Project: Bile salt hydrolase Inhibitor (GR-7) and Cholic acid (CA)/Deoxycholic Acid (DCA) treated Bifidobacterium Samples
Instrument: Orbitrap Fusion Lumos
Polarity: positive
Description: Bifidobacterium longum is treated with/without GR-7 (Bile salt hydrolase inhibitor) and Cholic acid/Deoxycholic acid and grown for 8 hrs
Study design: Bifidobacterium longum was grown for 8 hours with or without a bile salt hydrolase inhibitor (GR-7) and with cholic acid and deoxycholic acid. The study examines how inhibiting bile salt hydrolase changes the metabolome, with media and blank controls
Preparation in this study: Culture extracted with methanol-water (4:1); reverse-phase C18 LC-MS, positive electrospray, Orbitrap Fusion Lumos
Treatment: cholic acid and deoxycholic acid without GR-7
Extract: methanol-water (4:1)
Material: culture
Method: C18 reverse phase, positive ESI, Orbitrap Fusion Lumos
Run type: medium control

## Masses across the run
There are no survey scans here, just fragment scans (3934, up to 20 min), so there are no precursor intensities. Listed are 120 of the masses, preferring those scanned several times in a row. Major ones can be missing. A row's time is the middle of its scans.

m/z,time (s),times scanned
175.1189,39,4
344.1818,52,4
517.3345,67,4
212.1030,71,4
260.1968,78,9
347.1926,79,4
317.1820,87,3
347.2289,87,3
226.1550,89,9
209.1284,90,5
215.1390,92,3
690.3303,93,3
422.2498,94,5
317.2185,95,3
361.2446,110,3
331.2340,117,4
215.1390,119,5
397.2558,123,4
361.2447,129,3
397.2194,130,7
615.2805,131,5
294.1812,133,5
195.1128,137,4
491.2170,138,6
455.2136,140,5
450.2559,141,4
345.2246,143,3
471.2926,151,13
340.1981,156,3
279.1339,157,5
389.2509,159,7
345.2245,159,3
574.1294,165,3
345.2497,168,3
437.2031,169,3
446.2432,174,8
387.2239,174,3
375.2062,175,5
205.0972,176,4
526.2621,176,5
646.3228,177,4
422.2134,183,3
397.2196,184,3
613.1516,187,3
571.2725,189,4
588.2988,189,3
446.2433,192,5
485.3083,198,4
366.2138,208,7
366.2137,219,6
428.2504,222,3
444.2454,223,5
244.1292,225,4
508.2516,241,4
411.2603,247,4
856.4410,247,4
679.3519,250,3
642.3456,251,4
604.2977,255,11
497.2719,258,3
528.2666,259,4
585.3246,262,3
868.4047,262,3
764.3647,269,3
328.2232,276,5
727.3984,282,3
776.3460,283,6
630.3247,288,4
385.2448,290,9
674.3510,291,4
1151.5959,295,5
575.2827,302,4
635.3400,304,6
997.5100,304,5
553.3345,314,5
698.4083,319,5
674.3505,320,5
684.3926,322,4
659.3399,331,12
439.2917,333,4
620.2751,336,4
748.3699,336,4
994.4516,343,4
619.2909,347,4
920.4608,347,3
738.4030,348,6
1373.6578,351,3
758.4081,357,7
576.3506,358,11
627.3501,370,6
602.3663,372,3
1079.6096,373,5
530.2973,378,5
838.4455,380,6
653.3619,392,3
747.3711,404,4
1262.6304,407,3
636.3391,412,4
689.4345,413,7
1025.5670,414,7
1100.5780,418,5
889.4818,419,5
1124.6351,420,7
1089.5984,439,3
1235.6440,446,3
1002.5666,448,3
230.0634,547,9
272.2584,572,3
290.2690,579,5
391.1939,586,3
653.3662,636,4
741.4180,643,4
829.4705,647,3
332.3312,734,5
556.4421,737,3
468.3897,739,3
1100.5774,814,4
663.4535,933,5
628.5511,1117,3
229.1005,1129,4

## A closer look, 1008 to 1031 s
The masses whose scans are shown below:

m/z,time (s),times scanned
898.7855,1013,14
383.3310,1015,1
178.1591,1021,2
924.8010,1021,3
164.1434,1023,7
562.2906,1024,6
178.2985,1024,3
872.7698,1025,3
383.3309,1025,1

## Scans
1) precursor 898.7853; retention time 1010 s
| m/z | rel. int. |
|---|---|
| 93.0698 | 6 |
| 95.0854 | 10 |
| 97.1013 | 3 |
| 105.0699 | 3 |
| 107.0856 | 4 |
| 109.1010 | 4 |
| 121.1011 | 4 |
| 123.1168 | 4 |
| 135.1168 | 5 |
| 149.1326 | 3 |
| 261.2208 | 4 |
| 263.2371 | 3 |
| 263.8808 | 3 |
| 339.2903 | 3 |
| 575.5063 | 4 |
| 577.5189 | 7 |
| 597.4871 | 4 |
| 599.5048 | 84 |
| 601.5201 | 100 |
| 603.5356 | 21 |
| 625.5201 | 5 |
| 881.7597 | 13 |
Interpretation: Level 3: TG 54:5 | C57H100O6 | [M+NH4]+. Sum composition; the individual chains are not resolved.
Assigned peaks: 93.0698 = C7H9+; 95.0854 = C7H11+; 109.1010 = C8H13+; 121.1011 = C9H13+; 135.1168 = C10H15+; 261.2208 = C18H29O+; 577.5189 = C37H69O4+; 597.4871 = C39H65O4+; 599.5048 = C39H67O4+; 601.5201 = C39H69O4+; 603.5356 = C39H71O4+; 625.5201 = C41H69O4+; 881.7597 = C57H101O6+ (NH3 lost)

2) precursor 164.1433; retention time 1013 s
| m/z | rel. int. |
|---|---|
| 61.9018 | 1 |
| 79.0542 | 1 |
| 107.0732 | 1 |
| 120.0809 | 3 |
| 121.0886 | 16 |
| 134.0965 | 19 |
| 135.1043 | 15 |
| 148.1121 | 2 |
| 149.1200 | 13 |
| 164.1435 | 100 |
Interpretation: C11H18N+; most likely C11H17N as [M+H]+. No structure assigned.
Assigned peaks: 79.0542 = C6H7+ (C5H11N lost); 120.0809 = C8H10N+ (C3H8 lost); 121.0886 = C8H11N+•; 134.0965 = C9H12N+ (C2H6 lost); 135.1043 = C9H13N+•; 148.1121 = C10H14N+ (CH4 lost); 149.1200 = C10H15N+•; 164.1435 = C11H18N+ precursor

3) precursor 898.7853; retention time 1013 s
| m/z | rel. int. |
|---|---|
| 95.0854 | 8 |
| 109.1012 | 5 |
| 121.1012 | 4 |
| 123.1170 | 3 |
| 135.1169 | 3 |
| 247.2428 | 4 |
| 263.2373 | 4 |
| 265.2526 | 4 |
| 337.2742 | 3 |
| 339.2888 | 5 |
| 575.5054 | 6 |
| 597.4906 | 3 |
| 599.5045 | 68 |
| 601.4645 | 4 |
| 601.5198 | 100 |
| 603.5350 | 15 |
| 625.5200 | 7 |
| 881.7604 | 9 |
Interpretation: triacylglycerol; TG 54:5; C57H100O6; [M+NH4]+.
Assigned peaks: 95.0854 = C7H11+; 109.1012 = C8H13+; 339.2888 = C21H39O3+; 599.5045 = C39H67O4+; 601.5198 = C39H69O4+; 603.5350 = C39H71O4+; 625.5200 = C41H69O4+; 881.7604 = C57H101O6+ (NH3 lost)

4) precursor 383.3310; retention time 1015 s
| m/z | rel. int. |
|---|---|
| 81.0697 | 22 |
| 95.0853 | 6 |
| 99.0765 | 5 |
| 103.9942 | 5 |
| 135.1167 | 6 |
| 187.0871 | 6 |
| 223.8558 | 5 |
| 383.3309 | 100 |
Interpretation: The ion is C27H43O+. Likely class: Steroids and steroid derivatives.
Structure candidates for C27H42O [M+H]+, most likely first: 3,5-cholestadien-7-one, CC(C)CCCC(C)C1CCC2C3C(=O)C=C4C=CCCC4(C)C3CCC12C, p=0.27; CC(C)CCCC(C)C1CCC2C3C(C=O)=C4C=CCCC4(C)C3CCC12C, p=0.11; CC(C)CCCC(C)C1CCC2C3CC(=O)C4=CC=CCC4(C)C3CCC12C, p=0.03; other, p=0.59
Assigned peaks: 81.0697 = C6H9+; 95.0853 = C7H11+; 135.1167 = C10H15+; 383.3309 = C27H43O+ precursor

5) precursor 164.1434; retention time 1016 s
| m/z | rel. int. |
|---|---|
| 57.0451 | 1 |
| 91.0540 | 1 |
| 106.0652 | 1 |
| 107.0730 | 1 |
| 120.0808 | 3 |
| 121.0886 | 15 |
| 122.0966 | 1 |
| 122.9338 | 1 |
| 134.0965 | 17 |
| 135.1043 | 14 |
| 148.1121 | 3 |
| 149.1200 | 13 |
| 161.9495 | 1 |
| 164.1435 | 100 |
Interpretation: C11H18N+; most likely C11H17N as [M+H]+. No structure assigned. Likely class: Pyridines and derivatives.
Assigned peaks: 91.0540 = C7H7+ (C4H11N lost); 106.0652 = C7H8N+ (C4H10 lost); 120.0808 = C8H10N+ (C3H8 lost); 121.0886 = C8H11N+•; 122.0966 = C8H12N+ (C3H6 lost); 134.0965 = C9H12N+ (C2H6 lost); 135.1043 = C9H13N+•; 148.1121 = C10H14N+ (CH4 lost); 149.1200 = C10H15N+•; 164.1435 = C11H18N+ precursor

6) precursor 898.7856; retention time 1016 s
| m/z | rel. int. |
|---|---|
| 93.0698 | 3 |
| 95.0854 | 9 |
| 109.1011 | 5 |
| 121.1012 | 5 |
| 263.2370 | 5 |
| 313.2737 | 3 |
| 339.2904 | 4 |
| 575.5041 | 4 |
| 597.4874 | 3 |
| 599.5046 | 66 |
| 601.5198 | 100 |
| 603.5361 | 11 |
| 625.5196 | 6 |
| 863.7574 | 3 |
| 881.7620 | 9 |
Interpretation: [M+NH4]+ of TG 54:5, C57H100O6 (rule-based lipid annotation).
Assigned peaks: 95.0854 = C7H11+; 109.1011 = C8H13+; 121.1012 = C9H13+; 263.2370 = C18H31O+; 575.5041 = C37H67O4+; 599.5046 = C39H67O4+; 601.5198 = C39H69O4+; 603.5361 = C39H71O4+; 625.5196 = C41H69O4+

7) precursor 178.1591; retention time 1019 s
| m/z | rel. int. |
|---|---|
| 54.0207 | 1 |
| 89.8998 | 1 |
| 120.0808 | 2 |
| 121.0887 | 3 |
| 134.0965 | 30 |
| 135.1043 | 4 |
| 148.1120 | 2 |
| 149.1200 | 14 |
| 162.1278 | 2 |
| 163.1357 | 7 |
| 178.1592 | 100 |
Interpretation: C12H20N+; most likely C12H19N as [M+H]+. No structure assigned.
Assigned peaks: 120.0808 = C8H10N+ (C4H10 lost); 134.0965 = C9H12N+ (C3H8 lost); 135.1043 = C9H13N+•; 148.1120 = C10H14N+ (C2H6 lost); 149.1200 = C10H15N+•; 162.1278 = C11H16N+ (CH4 lost); 163.1357 = C11H17N+•; 178.1592 = C12H20N+ precursor

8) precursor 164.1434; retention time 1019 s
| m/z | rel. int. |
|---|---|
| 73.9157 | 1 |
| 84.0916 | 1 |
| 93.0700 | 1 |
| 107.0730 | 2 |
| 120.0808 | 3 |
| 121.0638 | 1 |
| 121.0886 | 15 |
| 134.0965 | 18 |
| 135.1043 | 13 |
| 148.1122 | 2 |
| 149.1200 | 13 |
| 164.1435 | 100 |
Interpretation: C11H18N+; most likely C11H17N as [M+H]+. No structure assigned. Likely class: Pyridines and derivatives.
Assigned peaks: 93.0700 = C7H9+ (C4H9N lost); 120.0808 = C8H10N+ (C3H8 lost); 121.0886 = C8H11N+•; 134.0965 = C9H12N+ (C2H6 lost); 135.1043 = C9H13N+•; 148.1122 = C10H14N+ (CH4 lost); 149.1200 = C10H15N+•; 164.1435 = C11H18N+ precursor

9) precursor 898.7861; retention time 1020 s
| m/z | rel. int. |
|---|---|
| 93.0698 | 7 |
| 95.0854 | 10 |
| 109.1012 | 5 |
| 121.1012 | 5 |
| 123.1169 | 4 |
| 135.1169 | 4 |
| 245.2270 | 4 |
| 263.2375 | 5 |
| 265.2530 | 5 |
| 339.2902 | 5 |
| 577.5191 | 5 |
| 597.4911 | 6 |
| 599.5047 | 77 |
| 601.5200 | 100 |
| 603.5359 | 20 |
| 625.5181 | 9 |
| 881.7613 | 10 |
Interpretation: Lipid: TG 54:5 (C57H100O6, [M+NH4]+). Only the total of carbons and double bonds is known.
Assigned peaks: 93.0698 = C7H9+; 95.0854 = C7H11+; 109.1012 = C8H13+; 121.1012 = C9H13+; 123.1169 = C9H15+; 263.2375 = C18H31O+; 265.2530 = C18H33O+; 339.2902 = C21H39O3+; 577.5191 = C37H69O4+; 599.5047 = C39H67O4+; 601.5200 = C39H69O4+; 603.5359 = C39H71O4+; 625.5181 = C41H69O4+; 881.7613 = C57H101O6+ (NH3 lost)

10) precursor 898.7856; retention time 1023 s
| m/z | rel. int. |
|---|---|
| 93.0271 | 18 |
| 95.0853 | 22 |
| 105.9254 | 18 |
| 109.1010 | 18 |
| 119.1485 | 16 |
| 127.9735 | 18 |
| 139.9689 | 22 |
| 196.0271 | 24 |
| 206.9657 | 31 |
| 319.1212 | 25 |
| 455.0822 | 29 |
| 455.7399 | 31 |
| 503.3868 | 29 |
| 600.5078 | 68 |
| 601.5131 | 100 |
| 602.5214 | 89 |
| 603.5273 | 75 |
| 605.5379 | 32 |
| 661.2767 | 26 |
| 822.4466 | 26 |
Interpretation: The ion is C57H104NO6+.

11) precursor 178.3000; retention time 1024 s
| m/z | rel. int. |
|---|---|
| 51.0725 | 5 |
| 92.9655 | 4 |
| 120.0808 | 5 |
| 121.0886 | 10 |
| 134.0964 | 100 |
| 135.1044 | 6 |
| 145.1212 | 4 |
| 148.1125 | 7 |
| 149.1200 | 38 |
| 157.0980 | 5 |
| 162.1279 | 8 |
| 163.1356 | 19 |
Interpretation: Not annotated.

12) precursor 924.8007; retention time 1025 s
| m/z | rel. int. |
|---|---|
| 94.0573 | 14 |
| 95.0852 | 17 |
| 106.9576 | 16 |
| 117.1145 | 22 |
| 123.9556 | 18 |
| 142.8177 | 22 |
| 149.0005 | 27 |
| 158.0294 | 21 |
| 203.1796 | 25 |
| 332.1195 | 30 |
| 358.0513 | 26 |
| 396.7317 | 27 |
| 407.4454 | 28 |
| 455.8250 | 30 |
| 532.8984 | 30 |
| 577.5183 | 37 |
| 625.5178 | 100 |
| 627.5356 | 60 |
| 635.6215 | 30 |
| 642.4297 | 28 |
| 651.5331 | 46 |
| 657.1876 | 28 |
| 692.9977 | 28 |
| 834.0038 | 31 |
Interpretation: The ion is C59H106NO6+.

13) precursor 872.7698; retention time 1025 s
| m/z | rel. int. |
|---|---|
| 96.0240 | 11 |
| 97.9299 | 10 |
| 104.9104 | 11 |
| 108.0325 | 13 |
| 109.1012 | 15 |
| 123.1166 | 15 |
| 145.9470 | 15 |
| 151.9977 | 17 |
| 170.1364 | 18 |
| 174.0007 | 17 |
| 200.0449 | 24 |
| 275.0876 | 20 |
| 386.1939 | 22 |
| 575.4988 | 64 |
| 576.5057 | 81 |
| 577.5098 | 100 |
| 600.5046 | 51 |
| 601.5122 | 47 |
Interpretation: The ion is C55H102NO6+.

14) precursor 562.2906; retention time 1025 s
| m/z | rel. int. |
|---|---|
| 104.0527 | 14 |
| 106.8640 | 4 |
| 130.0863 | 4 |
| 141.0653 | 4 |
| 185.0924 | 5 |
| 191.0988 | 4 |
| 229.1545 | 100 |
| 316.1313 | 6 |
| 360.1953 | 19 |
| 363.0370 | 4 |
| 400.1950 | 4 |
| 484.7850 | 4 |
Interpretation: C24H44N5O8S+; most likely C24H43N5O8S as [M+H]+. No structure assigned. A better scan would help confirm this.
Assigned peaks: 104.0527 = C4H10NS+; 141.0653 = C6H9N2O2+; 185.0924 = C8H13N2O3+; 229.1545 = C11H21N2O3+; 360.1953 = C16H30N3O4S+

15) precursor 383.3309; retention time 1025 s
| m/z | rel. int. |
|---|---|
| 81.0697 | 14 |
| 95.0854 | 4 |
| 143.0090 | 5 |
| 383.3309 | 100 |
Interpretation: C27H43O+; most likely C27H42O as [M+H]+. No structure assigned. Likely class: Steroids and steroid derivatives.
Structure candidates for C27H42O [M+H]+, most likely first: 3,5-cholestadien-7-one, CC(C)CCCC(C)C1CCC2C3C(=O)C=C4C=CCCC4(C)C3CCC12C, p=0.43; CC(C)CCCC(C)C1CCC2C3C(C=O)=C4C=CCCC4(C)C3CCC12C, p=0.13; CC(C)CCCC(C)C1CCC2C3CC=C4C(=O)C=CCC4(C)C3CCC12C, p=0.05; other, p=0.39
Assigned peaks: 81.0697 = C6H9+; 95.0854 = C7H11+; 383.3309 = C27H43O+ precursor

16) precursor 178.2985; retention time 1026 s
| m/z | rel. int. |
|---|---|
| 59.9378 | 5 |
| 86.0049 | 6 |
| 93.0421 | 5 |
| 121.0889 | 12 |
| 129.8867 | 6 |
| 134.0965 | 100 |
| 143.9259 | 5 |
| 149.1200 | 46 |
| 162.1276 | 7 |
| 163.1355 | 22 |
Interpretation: No annotation.

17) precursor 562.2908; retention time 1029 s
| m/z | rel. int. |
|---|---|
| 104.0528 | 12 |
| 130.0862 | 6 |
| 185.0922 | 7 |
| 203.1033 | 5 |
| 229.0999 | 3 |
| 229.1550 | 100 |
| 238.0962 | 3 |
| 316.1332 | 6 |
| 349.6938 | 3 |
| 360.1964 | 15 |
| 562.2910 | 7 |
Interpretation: C24H44N5O8S+; most likely C24H43N5O8S as [M+H]+. No structure assigned.
Assigned peaks: 104.0528 = C4H10NS+; 130.0862 = C6H12NO2+; 185.0922 = C8H13N2O3+; 203.1033 = C8H15N2O4+; 229.1550 = C11H21N2O3+; 316.1332 = C13H22N3O4S+; 562.2910 = C24H44N5O8S+ precursor

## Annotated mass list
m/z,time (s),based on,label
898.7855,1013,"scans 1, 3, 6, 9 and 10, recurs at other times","TG 54:5, C57H100O6 [M+NH4]+ (perhaps background, or a peak's tail)"
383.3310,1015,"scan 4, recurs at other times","C27H43O+ (perhaps background, or a peak's tail)"
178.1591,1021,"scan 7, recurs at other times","probably C12H19N [M+H]+ (perhaps background, or a peak's tail)"
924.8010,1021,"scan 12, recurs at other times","probably C59H106NO6+ (perhaps background, or a peak's tail)"
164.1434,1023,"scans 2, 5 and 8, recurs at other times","probably C11H17N [M+H]+ (perhaps background, or a peak's tail)"
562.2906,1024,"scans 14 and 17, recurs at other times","probably C24H43N5O8S [M+H]+ (perhaps background, or a peak's tail)"
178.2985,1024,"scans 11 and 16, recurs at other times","no label (perhaps background, or a peak's tail)"
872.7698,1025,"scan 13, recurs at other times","probably C55H102NO6+ (perhaps background, or a peak's tail)"
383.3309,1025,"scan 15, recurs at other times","probably C27H42O [M+H]+ (perhaps background, or a peak's tail)"